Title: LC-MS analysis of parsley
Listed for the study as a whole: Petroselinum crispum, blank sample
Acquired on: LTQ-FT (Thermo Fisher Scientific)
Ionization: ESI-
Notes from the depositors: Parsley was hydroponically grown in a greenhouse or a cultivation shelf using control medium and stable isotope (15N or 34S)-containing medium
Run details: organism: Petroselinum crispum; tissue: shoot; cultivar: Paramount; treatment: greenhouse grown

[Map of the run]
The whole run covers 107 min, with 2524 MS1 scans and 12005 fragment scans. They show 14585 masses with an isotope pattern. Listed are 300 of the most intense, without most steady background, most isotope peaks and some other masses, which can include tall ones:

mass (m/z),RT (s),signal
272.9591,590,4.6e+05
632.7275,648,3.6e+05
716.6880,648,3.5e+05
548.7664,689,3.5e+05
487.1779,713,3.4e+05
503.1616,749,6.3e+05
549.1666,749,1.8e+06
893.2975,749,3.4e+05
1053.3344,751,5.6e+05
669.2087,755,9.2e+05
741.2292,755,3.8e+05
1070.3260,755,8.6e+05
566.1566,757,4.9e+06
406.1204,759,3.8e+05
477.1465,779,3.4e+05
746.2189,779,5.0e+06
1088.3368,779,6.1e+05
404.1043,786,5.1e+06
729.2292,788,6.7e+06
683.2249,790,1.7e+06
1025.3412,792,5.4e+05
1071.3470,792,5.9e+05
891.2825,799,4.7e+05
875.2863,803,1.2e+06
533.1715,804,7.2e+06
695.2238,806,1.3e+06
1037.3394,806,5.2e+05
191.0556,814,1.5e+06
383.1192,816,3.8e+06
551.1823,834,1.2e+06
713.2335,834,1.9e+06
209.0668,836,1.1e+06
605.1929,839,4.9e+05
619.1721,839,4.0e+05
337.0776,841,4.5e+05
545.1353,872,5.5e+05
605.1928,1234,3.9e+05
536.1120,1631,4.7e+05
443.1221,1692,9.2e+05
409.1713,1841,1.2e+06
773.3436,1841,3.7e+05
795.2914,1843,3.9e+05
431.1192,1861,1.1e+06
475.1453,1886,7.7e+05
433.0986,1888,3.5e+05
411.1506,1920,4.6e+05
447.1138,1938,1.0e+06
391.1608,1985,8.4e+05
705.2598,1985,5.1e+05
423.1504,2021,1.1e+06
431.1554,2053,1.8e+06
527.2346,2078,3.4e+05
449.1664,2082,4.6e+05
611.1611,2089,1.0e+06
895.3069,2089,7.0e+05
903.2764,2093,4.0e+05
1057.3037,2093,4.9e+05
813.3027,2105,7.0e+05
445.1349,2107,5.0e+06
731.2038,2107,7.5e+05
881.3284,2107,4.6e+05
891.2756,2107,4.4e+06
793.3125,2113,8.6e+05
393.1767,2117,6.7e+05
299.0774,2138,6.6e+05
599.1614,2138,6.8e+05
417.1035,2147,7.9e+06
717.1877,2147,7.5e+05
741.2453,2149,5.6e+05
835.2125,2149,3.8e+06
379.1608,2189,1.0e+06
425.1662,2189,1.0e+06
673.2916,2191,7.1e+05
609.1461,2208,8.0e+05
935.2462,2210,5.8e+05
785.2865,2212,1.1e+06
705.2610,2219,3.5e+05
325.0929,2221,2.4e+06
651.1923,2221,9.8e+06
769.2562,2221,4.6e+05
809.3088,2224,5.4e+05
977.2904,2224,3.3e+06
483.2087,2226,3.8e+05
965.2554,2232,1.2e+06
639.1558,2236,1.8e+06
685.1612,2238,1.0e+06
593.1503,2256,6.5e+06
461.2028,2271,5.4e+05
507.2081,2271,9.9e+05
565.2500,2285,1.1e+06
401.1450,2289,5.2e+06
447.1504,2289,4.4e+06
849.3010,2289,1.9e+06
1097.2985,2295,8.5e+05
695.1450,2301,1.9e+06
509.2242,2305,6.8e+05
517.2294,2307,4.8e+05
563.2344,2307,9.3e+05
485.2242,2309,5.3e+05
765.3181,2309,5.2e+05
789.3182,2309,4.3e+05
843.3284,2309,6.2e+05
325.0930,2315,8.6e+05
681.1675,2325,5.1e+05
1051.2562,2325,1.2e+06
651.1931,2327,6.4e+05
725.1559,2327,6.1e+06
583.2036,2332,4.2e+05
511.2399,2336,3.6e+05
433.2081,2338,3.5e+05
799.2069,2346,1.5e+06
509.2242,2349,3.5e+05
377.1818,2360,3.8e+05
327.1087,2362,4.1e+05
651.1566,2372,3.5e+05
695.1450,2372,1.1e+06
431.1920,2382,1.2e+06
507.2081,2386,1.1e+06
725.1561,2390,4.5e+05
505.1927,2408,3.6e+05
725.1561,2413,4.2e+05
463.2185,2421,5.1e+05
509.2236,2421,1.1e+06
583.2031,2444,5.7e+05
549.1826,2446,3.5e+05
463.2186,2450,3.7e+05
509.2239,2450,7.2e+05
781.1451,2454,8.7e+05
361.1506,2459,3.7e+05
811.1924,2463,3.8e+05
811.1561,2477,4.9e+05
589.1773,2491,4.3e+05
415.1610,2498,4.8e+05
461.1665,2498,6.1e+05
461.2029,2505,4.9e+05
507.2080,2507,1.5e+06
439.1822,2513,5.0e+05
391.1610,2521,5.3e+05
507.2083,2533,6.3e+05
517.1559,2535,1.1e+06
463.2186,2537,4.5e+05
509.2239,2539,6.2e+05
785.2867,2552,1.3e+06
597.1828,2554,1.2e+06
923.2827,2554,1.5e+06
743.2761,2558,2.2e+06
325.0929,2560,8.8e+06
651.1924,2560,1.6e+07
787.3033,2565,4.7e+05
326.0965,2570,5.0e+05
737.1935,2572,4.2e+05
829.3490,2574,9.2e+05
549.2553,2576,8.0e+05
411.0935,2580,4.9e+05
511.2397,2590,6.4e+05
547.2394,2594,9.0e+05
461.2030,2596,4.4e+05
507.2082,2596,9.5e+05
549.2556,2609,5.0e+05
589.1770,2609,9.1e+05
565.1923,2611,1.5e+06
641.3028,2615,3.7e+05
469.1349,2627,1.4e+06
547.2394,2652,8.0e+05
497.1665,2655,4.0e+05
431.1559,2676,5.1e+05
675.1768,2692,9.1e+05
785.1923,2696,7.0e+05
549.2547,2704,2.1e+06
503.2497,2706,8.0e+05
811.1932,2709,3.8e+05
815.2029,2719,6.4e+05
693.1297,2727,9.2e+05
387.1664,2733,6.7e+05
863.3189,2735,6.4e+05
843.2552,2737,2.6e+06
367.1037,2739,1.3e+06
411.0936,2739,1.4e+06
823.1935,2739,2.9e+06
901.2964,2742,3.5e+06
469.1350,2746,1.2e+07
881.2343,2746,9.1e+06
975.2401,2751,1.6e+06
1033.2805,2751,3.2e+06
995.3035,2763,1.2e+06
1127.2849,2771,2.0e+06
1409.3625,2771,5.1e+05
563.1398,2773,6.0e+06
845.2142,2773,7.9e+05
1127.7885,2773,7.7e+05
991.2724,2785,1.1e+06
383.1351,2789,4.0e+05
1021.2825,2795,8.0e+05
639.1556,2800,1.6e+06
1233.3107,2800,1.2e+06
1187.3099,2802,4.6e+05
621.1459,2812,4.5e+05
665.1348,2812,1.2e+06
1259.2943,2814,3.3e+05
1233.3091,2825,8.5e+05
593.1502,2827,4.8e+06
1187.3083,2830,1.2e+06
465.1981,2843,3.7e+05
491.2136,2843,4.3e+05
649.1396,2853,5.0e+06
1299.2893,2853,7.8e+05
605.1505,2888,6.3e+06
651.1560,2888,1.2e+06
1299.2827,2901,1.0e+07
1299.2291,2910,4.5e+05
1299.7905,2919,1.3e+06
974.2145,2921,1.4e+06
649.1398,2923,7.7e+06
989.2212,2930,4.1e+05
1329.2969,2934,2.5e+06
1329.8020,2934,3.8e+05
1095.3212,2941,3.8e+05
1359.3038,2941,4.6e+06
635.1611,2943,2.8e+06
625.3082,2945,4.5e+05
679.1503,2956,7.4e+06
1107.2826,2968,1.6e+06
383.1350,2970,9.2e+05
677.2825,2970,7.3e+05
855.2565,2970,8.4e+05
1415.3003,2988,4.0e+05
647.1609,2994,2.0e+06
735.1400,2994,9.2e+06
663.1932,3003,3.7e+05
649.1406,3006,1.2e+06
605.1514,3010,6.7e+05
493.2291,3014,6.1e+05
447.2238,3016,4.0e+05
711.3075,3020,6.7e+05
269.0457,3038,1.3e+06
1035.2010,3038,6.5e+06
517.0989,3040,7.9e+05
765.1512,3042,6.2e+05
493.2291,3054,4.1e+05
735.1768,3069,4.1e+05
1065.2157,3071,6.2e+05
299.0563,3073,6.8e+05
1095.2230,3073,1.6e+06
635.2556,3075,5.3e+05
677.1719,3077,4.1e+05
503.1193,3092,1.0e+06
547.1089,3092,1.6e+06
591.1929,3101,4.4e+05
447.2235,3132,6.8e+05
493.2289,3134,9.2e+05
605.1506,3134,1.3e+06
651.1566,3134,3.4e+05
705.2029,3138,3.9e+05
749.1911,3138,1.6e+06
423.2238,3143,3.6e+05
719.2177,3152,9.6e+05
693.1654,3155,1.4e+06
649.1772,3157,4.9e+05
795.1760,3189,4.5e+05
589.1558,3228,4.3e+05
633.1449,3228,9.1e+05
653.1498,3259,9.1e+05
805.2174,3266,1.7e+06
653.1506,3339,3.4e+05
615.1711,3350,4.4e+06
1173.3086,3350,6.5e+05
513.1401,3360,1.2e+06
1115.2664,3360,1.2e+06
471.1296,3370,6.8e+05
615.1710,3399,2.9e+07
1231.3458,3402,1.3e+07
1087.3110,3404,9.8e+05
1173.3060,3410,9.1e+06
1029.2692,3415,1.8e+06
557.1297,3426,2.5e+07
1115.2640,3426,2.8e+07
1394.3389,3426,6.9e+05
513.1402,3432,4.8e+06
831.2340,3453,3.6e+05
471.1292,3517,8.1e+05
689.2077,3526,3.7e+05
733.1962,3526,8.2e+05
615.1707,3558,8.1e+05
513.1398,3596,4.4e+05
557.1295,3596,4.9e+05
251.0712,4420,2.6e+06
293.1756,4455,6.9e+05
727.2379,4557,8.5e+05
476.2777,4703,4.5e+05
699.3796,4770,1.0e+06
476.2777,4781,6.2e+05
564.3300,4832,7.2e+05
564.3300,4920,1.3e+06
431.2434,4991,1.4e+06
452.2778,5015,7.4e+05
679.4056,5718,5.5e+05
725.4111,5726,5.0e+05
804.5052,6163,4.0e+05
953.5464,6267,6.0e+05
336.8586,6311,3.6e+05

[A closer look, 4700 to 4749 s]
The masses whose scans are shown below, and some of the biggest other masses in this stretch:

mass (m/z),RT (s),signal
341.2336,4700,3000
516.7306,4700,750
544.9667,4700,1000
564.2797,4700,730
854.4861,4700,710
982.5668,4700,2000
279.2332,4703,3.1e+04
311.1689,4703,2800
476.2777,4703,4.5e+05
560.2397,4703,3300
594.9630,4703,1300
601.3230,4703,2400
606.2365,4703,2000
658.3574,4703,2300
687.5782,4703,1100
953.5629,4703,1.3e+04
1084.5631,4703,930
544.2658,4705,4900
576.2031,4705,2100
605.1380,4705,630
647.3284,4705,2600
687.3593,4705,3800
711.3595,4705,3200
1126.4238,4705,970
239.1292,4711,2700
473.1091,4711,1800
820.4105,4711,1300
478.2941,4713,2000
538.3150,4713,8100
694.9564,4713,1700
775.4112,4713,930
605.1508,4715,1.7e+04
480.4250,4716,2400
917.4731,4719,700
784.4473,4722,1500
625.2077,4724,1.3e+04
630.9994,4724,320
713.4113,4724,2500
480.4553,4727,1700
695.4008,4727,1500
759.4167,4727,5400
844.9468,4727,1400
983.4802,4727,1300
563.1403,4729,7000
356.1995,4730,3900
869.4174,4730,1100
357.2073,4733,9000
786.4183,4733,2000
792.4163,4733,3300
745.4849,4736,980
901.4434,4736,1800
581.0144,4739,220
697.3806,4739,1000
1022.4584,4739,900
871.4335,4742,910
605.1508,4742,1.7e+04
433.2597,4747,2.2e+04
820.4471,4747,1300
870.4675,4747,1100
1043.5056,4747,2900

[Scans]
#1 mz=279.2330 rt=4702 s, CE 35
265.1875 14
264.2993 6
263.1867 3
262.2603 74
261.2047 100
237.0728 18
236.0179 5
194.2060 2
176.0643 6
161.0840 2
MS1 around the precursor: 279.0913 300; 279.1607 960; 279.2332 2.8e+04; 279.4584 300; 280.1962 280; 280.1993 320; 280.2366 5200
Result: Ion formula probably C18H31O2-. Some main peaks are unassigned, so the spectrum may be mixed.

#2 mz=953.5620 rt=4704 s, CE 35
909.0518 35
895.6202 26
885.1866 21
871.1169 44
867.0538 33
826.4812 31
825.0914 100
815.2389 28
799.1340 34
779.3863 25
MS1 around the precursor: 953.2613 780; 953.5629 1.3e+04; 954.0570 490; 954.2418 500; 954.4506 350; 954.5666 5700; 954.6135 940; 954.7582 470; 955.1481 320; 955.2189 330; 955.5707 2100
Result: Ion formula probably C46H87N2O14P2-. This ion alone may not settle the call. Some main peaks are unassigned, so the spectrum may be mixed.

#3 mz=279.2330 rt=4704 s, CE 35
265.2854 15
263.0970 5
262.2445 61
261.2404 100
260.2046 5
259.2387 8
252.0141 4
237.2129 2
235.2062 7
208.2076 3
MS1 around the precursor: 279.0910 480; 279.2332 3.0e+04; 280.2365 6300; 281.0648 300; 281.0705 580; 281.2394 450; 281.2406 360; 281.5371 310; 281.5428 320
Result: Ion formula probably C18H31O2-. Some main peaks are unassigned, so the spectrum may be mixed.

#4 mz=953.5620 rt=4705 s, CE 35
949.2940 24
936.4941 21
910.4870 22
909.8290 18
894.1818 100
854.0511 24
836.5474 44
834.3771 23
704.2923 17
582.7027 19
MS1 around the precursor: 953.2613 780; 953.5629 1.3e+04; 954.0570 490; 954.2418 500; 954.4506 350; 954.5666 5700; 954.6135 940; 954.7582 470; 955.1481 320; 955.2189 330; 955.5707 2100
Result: Ion formula probably C46H87N2O14P2-. This ion alone may not settle the call. Some main peaks are unassigned, so the spectrum may be mixed.

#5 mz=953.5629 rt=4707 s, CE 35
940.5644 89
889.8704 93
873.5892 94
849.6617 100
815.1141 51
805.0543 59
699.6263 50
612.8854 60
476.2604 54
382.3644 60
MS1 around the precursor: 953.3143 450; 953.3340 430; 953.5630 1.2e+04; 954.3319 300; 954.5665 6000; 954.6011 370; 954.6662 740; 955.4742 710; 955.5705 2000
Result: Ion formula probably C46H87N2O14P2-. This ion alone may not settle the call. Some main peaks are unassigned, so the spectrum may be mixed.

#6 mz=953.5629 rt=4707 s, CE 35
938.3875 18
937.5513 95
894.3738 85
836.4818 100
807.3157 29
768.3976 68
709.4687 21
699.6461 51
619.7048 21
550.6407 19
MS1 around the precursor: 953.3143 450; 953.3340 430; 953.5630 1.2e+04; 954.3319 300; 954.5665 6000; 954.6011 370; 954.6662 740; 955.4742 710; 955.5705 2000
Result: Ion formula probably C46H87N2O14P2-. This ion alone may not settle the call.

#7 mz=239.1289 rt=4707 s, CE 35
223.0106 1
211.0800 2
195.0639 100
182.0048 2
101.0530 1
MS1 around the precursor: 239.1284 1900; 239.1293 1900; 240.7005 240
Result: Ion formula probably C13H19O4-. Some main peaks are unassigned, so the spectrum may be mixed.

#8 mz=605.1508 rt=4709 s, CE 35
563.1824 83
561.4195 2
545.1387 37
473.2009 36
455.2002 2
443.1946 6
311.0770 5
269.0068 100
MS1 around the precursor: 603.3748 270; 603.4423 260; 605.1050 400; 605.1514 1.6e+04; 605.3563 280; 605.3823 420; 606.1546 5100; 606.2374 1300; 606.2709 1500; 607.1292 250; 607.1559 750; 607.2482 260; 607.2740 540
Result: The ion is C28H29O15-. This scan alone may not settle the call. Some main peaks are unassigned, so the spectrum may be mixed.

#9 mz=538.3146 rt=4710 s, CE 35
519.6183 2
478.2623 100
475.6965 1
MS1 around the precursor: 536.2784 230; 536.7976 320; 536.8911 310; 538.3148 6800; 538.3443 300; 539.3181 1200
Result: Ion formula probably C25H49NO9P-. This scan alone may not settle the call.

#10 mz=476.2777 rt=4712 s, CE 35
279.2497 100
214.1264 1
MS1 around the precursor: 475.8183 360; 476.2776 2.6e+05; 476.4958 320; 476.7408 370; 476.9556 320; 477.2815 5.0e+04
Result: Ion formula probably C23H43NO7P-. This scan alone may not settle the call.

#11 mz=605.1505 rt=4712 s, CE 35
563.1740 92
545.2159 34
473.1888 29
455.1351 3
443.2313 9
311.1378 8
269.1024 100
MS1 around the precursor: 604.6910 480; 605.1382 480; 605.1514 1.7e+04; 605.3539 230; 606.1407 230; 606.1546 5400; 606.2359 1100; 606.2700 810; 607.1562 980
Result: The ion is C28H29O15-. This scan alone may not settle the call. Some main peaks are unassigned, so the spectrum may be mixed.

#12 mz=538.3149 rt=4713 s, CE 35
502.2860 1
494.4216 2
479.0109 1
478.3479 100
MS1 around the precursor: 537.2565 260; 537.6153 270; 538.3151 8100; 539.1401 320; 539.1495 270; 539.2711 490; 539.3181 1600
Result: Ion formula probably C25H49NO9P-. This scan alone may not settle the call. Some main peaks are unassigned, so the spectrum may be mixed.

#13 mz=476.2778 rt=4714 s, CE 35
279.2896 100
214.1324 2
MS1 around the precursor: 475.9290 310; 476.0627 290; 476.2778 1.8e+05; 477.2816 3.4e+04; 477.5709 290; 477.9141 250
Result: Ion formula probably C23H43NO7P-. This scan alone may not settle the call.

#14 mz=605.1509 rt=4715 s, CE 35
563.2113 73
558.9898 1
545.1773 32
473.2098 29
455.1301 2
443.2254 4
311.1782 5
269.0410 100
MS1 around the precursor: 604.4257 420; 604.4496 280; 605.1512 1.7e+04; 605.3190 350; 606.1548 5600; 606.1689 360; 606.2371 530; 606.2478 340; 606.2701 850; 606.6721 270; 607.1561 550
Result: The ion is C28H29O15-. Some main peaks are unassigned, so the spectrum may be mixed.

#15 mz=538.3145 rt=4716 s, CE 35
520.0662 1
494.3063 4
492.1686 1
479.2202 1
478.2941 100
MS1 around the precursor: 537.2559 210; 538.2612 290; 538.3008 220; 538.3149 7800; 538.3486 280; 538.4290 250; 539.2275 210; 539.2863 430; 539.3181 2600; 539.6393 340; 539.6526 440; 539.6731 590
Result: Ion formula probably C25H49NO9P-. Class: Glycerophospholipids.
Peak assignments: 478.2941: C23H45NO7P- (C2H4O2 lost)

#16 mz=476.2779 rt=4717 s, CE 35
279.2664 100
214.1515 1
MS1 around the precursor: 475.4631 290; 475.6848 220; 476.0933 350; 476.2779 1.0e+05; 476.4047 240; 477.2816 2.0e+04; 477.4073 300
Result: Ion formula probably C23H43NO7P-. This scan alone may not settle the call.

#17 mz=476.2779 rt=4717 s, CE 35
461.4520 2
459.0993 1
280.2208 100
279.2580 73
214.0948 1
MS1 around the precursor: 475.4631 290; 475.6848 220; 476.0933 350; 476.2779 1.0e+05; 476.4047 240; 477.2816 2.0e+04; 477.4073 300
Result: Ion formula probably C23H43NO7P-. This scan alone may not settle the call.

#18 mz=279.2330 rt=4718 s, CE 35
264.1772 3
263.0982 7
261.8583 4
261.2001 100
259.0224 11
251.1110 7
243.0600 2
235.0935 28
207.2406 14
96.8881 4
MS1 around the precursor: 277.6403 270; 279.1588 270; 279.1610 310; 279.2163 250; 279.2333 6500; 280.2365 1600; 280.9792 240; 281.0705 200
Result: Ion formula probably C18H31O2-. This scan alone may not settle the call. Some main peaks are unassigned, so the spectrum may be mixed.

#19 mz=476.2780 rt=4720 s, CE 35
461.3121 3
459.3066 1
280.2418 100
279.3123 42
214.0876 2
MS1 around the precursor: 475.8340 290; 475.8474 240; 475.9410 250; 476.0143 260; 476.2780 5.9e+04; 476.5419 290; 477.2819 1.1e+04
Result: Likely the lipid LPE 18:2 (C23H44NO7P, [M-H]-).

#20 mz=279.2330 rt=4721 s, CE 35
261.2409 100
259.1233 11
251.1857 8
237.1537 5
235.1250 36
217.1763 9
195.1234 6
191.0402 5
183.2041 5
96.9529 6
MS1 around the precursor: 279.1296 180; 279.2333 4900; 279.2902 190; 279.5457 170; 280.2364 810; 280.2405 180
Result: Ion formula probably C18H31O2-. Possibly formed in the source. Some main peaks are unassigned, so the spectrum may be mixed.

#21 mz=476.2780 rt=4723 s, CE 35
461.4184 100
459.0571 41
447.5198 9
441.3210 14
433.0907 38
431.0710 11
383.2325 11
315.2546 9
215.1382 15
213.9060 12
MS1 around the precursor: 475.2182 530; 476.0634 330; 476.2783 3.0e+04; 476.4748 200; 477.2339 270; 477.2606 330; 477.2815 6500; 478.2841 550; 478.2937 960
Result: Ion formula probably C23H43NO7P-. This scan alone may not settle the call. Some main peaks are unassigned, so the spectrum may be mixed.

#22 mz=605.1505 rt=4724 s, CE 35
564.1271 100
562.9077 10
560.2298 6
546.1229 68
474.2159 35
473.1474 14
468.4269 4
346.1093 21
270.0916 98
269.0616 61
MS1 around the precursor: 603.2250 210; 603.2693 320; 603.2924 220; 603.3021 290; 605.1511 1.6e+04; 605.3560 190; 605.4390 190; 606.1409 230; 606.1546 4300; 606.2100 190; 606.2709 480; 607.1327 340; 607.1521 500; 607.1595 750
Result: Ion formula probably C28H29O15-. This scan alone may not settle the call. Some main peaks are unassigned, so the spectrum may be mixed.

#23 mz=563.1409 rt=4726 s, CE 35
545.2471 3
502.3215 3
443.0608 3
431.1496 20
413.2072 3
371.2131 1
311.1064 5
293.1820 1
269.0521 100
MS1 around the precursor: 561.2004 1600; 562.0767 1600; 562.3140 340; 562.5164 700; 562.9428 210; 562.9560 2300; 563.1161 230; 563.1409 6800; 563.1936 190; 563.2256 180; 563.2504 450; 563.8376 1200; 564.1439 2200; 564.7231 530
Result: Ion C26H27O14-, likely [M-H]- of C26H28O14; structure open.
Peak assignments: 269.0521: C8H13O10-

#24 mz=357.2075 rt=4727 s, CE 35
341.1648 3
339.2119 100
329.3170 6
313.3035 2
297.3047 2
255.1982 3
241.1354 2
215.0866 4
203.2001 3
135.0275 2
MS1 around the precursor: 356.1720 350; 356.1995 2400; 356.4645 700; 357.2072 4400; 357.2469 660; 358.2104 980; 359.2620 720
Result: Ion formula probably C22H29O4-. This scan alone may not settle the call. Some main peaks are unassigned, so the spectrum may be mixed.

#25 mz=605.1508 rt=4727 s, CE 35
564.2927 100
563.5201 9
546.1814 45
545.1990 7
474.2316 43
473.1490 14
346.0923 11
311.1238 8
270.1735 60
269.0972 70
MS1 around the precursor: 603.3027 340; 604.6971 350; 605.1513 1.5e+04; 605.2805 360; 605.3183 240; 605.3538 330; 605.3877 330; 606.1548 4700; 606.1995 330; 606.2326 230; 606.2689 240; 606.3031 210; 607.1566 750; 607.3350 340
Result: Ion formula probably C28H29O15-. This scan alone may not settle the call. Some main peaks are unassigned, so the spectrum may be mixed.

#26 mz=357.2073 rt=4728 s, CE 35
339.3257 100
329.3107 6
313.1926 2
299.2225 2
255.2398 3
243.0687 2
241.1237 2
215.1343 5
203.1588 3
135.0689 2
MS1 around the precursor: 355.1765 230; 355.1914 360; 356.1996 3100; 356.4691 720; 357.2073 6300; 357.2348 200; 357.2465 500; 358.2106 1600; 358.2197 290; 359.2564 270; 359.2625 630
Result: Ion formula probably C22H29O4-. This scan alone may not settle the call. Some main peaks are unassigned, so the spectrum may be mixed.

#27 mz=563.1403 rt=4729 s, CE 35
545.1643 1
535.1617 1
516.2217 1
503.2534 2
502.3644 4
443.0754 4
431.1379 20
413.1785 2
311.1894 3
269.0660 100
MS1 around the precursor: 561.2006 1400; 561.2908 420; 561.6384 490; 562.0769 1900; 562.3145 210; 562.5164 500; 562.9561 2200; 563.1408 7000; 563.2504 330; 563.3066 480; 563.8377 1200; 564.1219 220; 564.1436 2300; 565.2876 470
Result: Ion C26H27O14-, likely [M-H]- of C26H28O14; structure open. This scan alone may not settle the call.
Peak assignments: 269.0660: C12H13O7-

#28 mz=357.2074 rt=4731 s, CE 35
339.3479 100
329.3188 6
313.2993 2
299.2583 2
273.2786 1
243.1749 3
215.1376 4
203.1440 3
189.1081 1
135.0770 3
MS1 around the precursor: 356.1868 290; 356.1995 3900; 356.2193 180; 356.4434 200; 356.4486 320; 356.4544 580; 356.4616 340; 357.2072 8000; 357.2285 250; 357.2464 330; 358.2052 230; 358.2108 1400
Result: Ion formula probably C22H29O4-. This scan alone may not settle the call. Some main peaks are unassigned, so the spectrum may be mixed.

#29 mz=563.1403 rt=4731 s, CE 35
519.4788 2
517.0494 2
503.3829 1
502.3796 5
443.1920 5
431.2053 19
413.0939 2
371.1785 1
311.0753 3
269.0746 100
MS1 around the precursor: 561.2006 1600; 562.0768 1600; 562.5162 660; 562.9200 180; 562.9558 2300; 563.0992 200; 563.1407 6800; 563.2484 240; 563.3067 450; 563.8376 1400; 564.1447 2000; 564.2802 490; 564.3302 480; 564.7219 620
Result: The ion is C26H27O14-. This scan alone may not settle the call. Some main peaks are unassigned, so the spectrum may be mixed.

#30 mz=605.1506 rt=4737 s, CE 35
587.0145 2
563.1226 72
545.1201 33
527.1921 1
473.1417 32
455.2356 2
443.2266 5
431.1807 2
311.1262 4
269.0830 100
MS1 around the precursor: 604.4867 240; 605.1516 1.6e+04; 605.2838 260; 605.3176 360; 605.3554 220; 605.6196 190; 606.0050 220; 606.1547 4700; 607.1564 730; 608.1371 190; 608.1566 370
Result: Ion formula probably C28H29O15-.

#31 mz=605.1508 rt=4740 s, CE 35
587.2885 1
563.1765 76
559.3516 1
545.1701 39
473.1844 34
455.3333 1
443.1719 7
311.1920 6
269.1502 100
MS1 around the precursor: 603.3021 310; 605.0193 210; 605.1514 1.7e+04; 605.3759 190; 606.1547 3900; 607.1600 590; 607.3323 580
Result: Ion formula probably C28H29O15-. This scan alone may not settle the call. Some main peaks are unassigned, so the spectrum may be mixed.

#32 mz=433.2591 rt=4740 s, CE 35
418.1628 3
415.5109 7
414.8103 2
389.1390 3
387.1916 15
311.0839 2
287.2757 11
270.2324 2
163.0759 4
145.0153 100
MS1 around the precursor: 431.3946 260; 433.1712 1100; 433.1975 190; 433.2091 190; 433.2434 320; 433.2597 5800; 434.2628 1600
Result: Ion formula probably C25H37O6-.

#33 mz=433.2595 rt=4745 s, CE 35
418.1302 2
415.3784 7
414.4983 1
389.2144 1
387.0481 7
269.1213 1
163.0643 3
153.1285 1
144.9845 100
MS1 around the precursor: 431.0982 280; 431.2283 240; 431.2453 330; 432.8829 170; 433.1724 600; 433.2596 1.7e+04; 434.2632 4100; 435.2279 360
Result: Ion formula probably C25H37O6-. This scan alone may not settle the call. Some main peaks are unassigned, so the spectrum may be mixed.

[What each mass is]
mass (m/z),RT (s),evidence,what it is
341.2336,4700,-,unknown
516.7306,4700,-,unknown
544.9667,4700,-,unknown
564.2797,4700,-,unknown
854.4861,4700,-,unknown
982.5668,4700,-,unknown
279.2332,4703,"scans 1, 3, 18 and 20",tentatively C18H31O2- (the spectrum may be mixed)
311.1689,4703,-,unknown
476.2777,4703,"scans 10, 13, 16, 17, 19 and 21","likely LPE 18:2, C23H44NO7P [M-H]-"
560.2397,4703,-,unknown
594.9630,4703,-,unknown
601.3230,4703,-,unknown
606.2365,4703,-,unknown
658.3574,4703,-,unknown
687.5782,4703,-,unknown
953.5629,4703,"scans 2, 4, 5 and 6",tentatively C46H87N2O14P2- (the spectrum may be mixed)
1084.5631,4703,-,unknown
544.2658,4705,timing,probably [M-H+HCOONa]- of the molecule that gives 476.2777 (likely LPE 18:2)
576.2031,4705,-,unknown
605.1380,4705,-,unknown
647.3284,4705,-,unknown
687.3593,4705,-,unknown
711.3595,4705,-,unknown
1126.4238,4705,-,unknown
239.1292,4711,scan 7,tentatively C13H19O4- (the spectrum may be mixed)
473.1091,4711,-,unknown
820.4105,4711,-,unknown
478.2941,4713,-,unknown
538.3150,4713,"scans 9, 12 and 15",tentatively C25H49NO9P-
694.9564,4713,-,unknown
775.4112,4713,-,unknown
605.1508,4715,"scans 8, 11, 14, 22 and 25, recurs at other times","probably C28H29O15- (the spectrum may be mixed) (perhaps background, or a peak's tail)"
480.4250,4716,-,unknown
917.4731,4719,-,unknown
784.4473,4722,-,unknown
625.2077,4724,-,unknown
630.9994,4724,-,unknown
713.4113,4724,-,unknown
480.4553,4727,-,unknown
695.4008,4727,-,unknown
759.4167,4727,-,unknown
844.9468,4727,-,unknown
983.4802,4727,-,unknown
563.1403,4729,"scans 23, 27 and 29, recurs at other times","probably C26H28O14 [M-H]- (perhaps background, or a peak's tail)"
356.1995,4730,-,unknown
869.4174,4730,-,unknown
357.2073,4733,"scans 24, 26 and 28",tentatively C22H29O4- (the spectrum may be mixed)
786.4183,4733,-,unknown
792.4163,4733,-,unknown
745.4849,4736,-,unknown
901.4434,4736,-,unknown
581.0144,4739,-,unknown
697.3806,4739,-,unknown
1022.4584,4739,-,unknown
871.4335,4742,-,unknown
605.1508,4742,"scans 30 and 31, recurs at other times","tentatively C28H29O15- (perhaps background, or a peak's tail)"
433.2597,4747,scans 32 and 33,tentatively C25H37O6-
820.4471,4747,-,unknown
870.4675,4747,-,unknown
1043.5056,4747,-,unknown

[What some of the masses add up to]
- At 4703 s, 2 masses probably come from one molecule, likely LPE 18:2 (C23H44NO7P): 476.2777 [M-H]- and 544.2658 [M-H+HCOONa]-.